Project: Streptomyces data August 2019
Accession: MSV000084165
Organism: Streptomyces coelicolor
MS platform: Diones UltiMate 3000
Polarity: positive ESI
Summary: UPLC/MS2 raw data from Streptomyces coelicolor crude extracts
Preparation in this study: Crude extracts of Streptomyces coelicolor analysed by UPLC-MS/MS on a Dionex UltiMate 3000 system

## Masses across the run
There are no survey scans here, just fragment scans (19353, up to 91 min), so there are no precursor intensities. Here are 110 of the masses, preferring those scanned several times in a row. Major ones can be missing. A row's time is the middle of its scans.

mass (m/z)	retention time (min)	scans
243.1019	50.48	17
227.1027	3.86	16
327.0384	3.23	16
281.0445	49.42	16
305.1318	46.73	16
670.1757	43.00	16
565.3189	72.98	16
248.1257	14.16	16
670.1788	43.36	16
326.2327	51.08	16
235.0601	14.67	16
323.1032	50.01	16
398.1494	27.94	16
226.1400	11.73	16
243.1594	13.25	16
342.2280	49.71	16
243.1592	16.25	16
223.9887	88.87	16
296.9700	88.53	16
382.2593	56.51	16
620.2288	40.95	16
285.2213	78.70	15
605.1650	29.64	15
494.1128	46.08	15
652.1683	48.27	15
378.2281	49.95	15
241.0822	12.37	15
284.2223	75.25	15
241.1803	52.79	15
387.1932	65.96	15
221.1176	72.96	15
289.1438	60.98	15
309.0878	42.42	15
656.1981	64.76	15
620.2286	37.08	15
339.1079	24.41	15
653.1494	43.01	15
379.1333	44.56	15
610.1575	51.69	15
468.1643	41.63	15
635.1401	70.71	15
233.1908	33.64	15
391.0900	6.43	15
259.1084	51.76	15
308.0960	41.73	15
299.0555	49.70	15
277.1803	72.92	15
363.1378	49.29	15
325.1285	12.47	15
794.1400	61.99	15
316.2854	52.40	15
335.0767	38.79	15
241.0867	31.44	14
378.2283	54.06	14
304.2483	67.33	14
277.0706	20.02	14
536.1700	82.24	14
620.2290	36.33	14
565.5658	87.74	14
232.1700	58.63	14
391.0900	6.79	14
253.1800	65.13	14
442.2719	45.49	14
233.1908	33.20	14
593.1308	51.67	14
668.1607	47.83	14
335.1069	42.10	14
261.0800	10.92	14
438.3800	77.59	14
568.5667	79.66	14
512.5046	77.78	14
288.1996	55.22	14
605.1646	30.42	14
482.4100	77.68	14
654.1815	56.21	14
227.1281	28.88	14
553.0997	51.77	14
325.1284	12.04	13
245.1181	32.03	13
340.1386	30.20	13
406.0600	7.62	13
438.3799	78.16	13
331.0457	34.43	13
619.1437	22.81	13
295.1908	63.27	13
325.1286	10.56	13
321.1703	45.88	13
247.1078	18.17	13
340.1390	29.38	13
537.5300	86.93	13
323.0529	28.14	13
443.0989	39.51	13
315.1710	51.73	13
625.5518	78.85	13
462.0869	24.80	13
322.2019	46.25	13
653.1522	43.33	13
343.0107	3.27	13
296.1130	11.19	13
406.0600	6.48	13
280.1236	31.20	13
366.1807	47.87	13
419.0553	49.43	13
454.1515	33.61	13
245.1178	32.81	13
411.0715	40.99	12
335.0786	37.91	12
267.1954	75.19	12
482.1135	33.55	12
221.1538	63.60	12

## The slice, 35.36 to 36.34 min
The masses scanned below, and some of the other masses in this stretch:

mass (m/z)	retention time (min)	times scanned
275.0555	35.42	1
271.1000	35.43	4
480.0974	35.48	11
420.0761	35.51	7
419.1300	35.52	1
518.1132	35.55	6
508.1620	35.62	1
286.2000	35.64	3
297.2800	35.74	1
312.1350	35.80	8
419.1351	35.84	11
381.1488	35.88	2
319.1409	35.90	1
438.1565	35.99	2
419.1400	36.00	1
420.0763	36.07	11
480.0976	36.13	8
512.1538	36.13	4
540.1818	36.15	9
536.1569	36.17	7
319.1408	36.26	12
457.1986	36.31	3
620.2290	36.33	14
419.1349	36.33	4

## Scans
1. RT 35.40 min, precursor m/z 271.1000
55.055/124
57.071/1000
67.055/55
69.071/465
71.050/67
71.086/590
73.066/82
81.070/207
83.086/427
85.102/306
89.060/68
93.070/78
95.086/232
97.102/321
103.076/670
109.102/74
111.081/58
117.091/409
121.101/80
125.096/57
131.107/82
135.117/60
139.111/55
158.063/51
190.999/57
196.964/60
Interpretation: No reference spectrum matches. Formula: undetermined. Small ions: 135.117 C10H15+, 131.107 C7H15O2+, 121.101 C9H13+, 117.091 C6H13O2+, 109.102 C8H13+, 103.076 C5H11O2+, 97.102 C7H13+, 95.086 C7H11+, 93.070 C7H9+, 89.060 C4H9O2+, 85.102 C6H13+, 83.086 C6H11+, 81.070 C6H9+, 73.066 C4H9O+, 71.086 C5H11+, 69.071 C5H9+, 67.055 C5H7+.

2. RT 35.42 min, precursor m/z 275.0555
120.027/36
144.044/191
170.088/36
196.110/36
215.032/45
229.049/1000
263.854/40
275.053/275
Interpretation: Best ion formula, uncertain: C14H11O6+. Estimated probability 0.80.
Structure candidates for C14H10O6 [M+H]+, most likely first:
0.20 Altertenuol, COc1cc(O)c2c(=O)oc3cc(O)c(O)cc3c2c1
0.80 something else
Peak assignments:
m/z 229.049 C13H9O4+ (CH2O2 lost)
m/z 275.053 precursor

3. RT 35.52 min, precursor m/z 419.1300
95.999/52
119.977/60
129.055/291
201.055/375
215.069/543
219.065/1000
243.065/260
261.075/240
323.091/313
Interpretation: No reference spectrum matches. Formula candidates: C25H20FO5+, score 0.13. Small ions: 129.055 C6H9O3+.

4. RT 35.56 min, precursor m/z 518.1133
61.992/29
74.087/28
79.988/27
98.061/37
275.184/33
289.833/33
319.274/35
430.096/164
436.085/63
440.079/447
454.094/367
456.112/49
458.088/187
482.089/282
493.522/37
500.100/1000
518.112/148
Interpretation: Best ion formula, uncertain: C24H24NO10S+. Estimated probability 0.53.
Peak assignments:
m/z 430.096 C21H20NO7S+ (C3H4O3 lost)
m/z 436.085 C23H18NO6S+
m/z 440.079 C22H18NO7S+ (C2H6O3 lost)
m/z 454.094 C23H20NO7S+ (CH2O2 + H2O lost)
m/z 456.112 C23H22NO7S+ (CH2O3 lost)
m/z 458.088 C22H20NO8S+ (C2H4O2 lost)
m/z 482.089 C24H20NO8S+ (2 H2O lost)
m/z 500.100 C24H22NO9S+ (H2O lost)
m/z 518.112 precursor

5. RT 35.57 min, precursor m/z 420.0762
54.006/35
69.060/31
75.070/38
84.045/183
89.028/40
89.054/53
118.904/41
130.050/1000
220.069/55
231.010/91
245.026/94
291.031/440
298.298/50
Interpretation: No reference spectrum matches. Formula candidates: C19H18NO8S+, score 0.25. Precursor loses C5H7NO3 to 291.031. Small ions: 130.050 C5H8NO3+, 84.045 C4H6NO+. Possible markers: 84.045 (glutamate or glutamine fragment).

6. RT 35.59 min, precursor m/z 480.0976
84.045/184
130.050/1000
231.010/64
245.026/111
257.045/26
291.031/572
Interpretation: Best ion formula, uncertain: C21H22NO10S+. Estimated probability 0.68.
Peak assignments:
m/z 84.045 C4H6NO+
m/z 130.050 C5H8NO3+
m/z 231.010 C12H7O3S+
m/z 245.026 C13H9O3S+
m/z 291.031 C14H11O5S+

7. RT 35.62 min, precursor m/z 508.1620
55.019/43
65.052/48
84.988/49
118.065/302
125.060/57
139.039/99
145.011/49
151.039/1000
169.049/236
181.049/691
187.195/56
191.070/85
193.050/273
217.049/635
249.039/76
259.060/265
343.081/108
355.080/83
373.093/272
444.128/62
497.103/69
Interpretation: Best ion formula, uncertain: C27H26NO9+. Estimated probability 0.81.
Peak assignments:
m/z 118.065 C8H8N+
m/z 125.060 C7H9O2+
m/z 139.039 C7H7O3+
m/z 151.039 C8H7O3+
m/z 169.049 C8H9O4+
m/z 181.049 C9H9O4+
m/z 191.070 C11H11O3+
m/z 193.050 C10H9O4+
m/z 217.049 C12H9O4+
m/z 249.039 C12H9O6+
m/z 259.060 C14H11O5+
m/z 343.081 C18H15O7+
m/z 355.080 C19H15O7+
m/z 444.128 C22H22NO9+ (C5H4 lost)

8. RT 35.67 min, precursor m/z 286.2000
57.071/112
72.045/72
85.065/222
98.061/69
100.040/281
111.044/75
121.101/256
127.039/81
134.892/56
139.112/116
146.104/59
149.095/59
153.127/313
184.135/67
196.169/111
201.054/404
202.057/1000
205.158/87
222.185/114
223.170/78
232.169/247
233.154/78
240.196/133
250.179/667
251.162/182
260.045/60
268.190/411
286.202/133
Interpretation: Ion formula C15H28NO4+; adduct and structure open. Estimated probability 0.99.
Peak assignments:
m/z 57.071 C4H9+
m/z 72.045 C3H6NO+
m/z 85.065 C5H9O+
m/z 98.061 C5H8NO+
m/z 100.040 C4H6NO2+
m/z 111.044 C6H7O2+
m/z 121.101 C9H13+
m/z 127.039 C6H7O3+
m/z 139.112 C9H15O+
m/z 153.127 C10H17O+
m/z 196.169 C12H22NO+ (C3H6O3 lost)
m/z 205.158 C14H21O+
m/z 222.185 C14H24NO+ (CH2O2 + H2O lost)
m/z 223.170 C14H23O2+ (CH5NO2 lost)
m/z 232.169 C15H22NO+ (3 H2O lost)
m/z 233.154 C15H21O2+ (2 H2O + NH3 lost)
m/z 240.196 C14H26NO2+ (CH2O2 lost)
m/z 250.179 C15H24NO2+ (2 H2O lost)
m/z 268.190 C15H26NO3+ (H2O lost)
m/z 286.202 precursor

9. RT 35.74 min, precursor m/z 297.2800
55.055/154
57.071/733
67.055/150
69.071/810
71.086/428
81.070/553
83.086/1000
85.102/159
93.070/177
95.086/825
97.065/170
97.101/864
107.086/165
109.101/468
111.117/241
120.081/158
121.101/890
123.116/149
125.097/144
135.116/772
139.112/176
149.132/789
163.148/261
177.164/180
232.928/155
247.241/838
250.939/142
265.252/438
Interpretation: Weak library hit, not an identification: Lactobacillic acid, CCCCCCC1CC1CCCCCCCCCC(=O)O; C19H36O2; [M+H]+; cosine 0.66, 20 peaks. Formula candidates: C19H37O2+, score 0.64. If right, neutral C19H36O2, [M+H]+. Assuming C19H37O2+: peaks explained: 265.252 C18H33O+, 247.241 C18H31+, 163.148 C12H19+, 149.132 C11H17+, 139.112 C9H15O+, 135.116 C10H15+, 125.097 C8H13O+, 123.116 C9H15+, 121.101 C9H13+, 111.117 C8H15+, 109.101 C8H13+, 107.086 C8H11+, 97.101 C7H13+, 97.065 C6H9O+, 95.086 C7H11+, 93.070 C7H9+, 85.102 C6H13+, 83.086 C6H11+, 81.070 C6H9+, 71.086 C5H11+, 69.071 C5H9+, 67.055 C5H7+, 57.071 C4H9+, 55.055 C4H7+.

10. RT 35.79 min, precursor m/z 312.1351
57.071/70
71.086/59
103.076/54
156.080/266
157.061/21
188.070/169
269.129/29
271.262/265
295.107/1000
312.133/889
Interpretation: Likely formula C17H17N3O3 ([M+H]+, ion C17H18N3O3+). Estimated probability 0.81.
Peak assignments:
m/z 57.071 C4H9+
m/z 71.086 C5H11+
m/z 103.076 C5H11O2+
m/z 156.080 C11H10N+
m/z 188.070 C11H10NO2+
m/z 295.107 C17H15N2O3+ (NH3 lost)
m/z 312.133 precursor

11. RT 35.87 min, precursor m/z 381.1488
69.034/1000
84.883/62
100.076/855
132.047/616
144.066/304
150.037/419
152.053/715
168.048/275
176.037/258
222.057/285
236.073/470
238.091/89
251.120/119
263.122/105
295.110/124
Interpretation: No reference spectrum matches. Formula candidates: C18H25N2O5S+, score 0.29. Small ions: 144.066 C6H10NO3+, 100.076 C5H10NO+, 69.034 C4H5O+.

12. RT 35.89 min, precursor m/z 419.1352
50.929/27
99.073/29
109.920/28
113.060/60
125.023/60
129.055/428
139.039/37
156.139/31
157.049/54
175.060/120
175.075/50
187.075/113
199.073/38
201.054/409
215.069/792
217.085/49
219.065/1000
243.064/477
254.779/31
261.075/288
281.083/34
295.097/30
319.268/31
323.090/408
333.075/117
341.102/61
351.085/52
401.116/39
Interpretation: Ion formula C21H23O9+; adduct and structure open. Estimated probability 0.90.
Peak assignments:
m/z 113.060 C6H9O2+
m/z 125.023 C6H5O3+
m/z 129.055 C6H9O3+
m/z 157.049 C7H9O4+
m/z 175.060 C7H11O5+
m/z 175.075 C11H11O2+
m/z 187.075 C12H11O2+
m/z 201.054 C12H9O3+
m/z 215.069 C13H11O3+
m/z 217.085 C13H13O3+
m/z 219.065 C12H11O4+
m/z 243.064 C14H11O4+
m/z 261.075 C14H13O5+
m/z 323.090 C19H15O5+
m/z 333.075 C20H13O5+
m/z 341.102 C19H17O6+ (C2H6O3 lost)
m/z 351.085 C20H15O6+

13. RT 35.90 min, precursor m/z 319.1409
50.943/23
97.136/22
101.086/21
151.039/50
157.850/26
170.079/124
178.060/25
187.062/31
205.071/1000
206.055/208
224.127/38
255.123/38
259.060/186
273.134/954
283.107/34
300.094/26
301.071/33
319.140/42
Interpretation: Likely formula C15H18N4O4 ([M+H]+, ion C15H19N4O4+). Estimated probability 0.97.
Structure candidates for C15H18N4O4 [M+H]+, most likely first:
0.15 CCC(C)C(NC(=O)c1ccc2nc(C)[nH]c(=O)c2n1)C(=O)O (in silico)
0.85 something else
Peak assignments:
m/z 151.039 C8H7O3+
m/z 170.079 C6H10N4O2+•
m/z 205.071 C9H9N4O2+
m/z 206.055 C9H8N3O3+
m/z 259.060 C12H9N3O4+•
m/z 273.134 C14H17N4O2+ (CH2O2 lost)
m/z 319.140 precursor

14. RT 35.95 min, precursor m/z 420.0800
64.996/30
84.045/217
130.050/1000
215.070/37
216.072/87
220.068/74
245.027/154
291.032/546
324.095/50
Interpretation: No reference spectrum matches. Formula candidates: C20H17F2NO5P+, score 0.49; C19H13F3N3O5+, score 0.46. Small ions: 130.050 C5H8NO3+, 84.045 C4H6NO+. Possible markers: 84.045 (glutamate or glutamine fragment).

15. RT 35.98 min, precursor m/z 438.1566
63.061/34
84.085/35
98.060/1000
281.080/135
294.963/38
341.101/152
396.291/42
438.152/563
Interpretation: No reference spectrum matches. Formula candidates: C24H24NO7+, score 0.21. Small ions: 98.060 C5H8NO+.

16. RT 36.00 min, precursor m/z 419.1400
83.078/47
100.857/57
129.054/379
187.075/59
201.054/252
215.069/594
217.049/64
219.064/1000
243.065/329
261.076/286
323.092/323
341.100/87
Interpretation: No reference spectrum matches. Formula candidates: C19H23N4O5S+, score 0.08.

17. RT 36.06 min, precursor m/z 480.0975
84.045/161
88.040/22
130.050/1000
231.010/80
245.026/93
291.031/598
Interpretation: Best ion formula, uncertain: C21H22NO10S+. Estimated probability 0.68.
Peak assignments:
m/z 84.045 C4H6NO+
m/z 130.050 C5H8NO3+
m/z 231.010 C12H7O3S+
m/z 245.026 C13H9O3S+
m/z 291.031 C14H11O5S+

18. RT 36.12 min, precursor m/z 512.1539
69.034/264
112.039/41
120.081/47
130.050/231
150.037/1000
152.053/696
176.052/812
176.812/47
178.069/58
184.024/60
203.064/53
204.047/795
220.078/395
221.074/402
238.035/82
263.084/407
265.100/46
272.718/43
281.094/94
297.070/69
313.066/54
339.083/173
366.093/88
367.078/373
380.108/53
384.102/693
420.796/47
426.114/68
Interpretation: Likely formula C22H29N3O7S2 ([M+H]+, ion C22H30N3O7S2+). Estimated probability 0.93. Likely class: Carboxylic acids and derivatives.
Peak assignments:
m/z 69.034 C4H5O+
m/z 112.039 C5H6NO2+
m/z 120.081 C8H10N+
m/z 130.050 C5H8NO3+
m/z 150.037 C8H8NS+
m/z 152.053 C8H10NS+
m/z 176.052 C10H10NS+
m/z 203.064 C11H11N2S+
m/z 204.047 C11H10NOS+
m/z 220.078 C12H14NOS+
m/z 221.074 C11H13N2OS+
m/z 281.094 C13H17N2O3S+
m/z 339.083 C15H19N2O3S2+
m/z 366.093 C16H20N3O3S2+
m/z 367.078 C16H19N2O4S2+
m/z 380.108 C17H22N3O3S2+
m/z 426.114 C18H24N3O5S2+ (C4H6O2 lost)

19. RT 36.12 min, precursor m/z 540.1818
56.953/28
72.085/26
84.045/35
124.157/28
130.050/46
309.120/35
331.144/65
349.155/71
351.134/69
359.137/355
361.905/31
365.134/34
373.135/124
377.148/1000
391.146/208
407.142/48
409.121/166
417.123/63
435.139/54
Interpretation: Likely formula C27H29N3O7S ([M+H]+, ion C27H30N3O7S+). Estimated probability 0.92.
Peak assignments:
m/z 130.050 C5H8NO3+
m/z 331.144 C21H19N2O2+
m/z 349.155 C21H21N2O3+
m/z 351.134 C20H19N2O4+
m/z 359.137 C22H19N2O3+
m/z 377.148 C22H21N2O4+
m/z 391.146 C23H23N2O2S+
m/z 407.142 C23H23N2O3S+
m/z 409.121 C22H21N2O4S+

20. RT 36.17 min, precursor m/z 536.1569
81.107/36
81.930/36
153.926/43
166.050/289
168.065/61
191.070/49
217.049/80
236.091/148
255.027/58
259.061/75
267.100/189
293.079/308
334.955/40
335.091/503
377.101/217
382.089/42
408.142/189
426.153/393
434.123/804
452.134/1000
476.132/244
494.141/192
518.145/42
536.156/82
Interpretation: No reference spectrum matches. Formula candidates: C28H26NO10+, score 0.64. Assuming C28H26NO10+: peaks explained: 518.145 C28H24NO9+, 494.141 C26H24NO9+, 476.132 C26H22NO8+, 452.134 C24H22NO8+, 434.123 C24H20NO7+, 408.142 C23H22NO6+, 377.101 C22H17O6+, 335.091 C20H15O5+, 293.079 C18H13O4+, 267.100 C17H15O3+, 259.061 C14H11O5+, 236.091 C12H14NO4+, 217.049 C12H9O4+, 191.070 C11H11O3+, 168.065 C8H10NO3+, 166.050 C8H8NO3+.

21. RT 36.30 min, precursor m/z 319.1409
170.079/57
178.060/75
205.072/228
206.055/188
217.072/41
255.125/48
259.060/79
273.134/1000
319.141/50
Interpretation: Likely formula C15H18N4O4 ([M+H]+, ion C15H19N4O4+). Estimated probability 0.98.
Structure candidates for C15H18N4O4 [M+H]+, most likely first:
0.15 CCC(C)C(NC(=O)c1ccc2nc(C)[nH]c(=O)c2n1)C(=O)O (in silico)
0.85 something else
Peak assignments:
m/z 178.060 C8H8N3O2+
m/z 205.072 C9H9N4O2+
m/z 206.055 C9H8N3O3+
m/z 217.072 C10H9N4O2+
m/z 255.125 C14H15N4O+ (CH2O2 + H2O lost)
m/z 273.134 C14H17N4O2+ (CH2O2 lost)
m/z 319.141 precursor

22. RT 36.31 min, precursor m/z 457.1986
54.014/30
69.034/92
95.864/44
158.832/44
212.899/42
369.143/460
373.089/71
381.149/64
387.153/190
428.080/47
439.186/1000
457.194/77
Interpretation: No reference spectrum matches. Formula candidates: C24H29N2O7+, score 0.34. Precursor loses H2O to 439.186. Small ions: 69.034 C4H5O+.

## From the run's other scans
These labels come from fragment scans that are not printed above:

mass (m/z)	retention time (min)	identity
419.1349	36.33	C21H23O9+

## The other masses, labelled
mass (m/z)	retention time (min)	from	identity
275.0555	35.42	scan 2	tentatively C14H11O6+
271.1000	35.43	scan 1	unknown
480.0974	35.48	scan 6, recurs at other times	tentatively C21H22NO10S+ (perhaps background, or a peak's tail)
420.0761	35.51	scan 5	unknown
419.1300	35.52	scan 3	unknown
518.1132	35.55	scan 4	tentatively C24H24NO10S+
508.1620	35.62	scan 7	tentatively C27H26NO9+
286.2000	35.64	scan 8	C15H28NO4+
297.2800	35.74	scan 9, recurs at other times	unknown (perhaps background, or a peak's tail)
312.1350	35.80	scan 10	probably C17H17N3O3 [M+H]+
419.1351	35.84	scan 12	C21H23O9+
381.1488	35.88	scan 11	unknown
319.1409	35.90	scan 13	probably C15H18N4O4 [M+H]+
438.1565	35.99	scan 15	unknown
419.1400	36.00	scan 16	unknown
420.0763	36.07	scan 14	unknown
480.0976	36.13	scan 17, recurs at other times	tentatively C21H22NO10S+ (perhaps background, or a peak's tail)
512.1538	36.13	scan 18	probably C22H29N3O7S2 [M+H]+
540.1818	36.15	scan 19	probably C27H29N3O7S [M+H]+
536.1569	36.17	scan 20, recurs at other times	unknown (perhaps background, or a peak's tail)
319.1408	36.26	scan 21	probably C15H18N4O4 [M+H]+
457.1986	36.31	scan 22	unknown
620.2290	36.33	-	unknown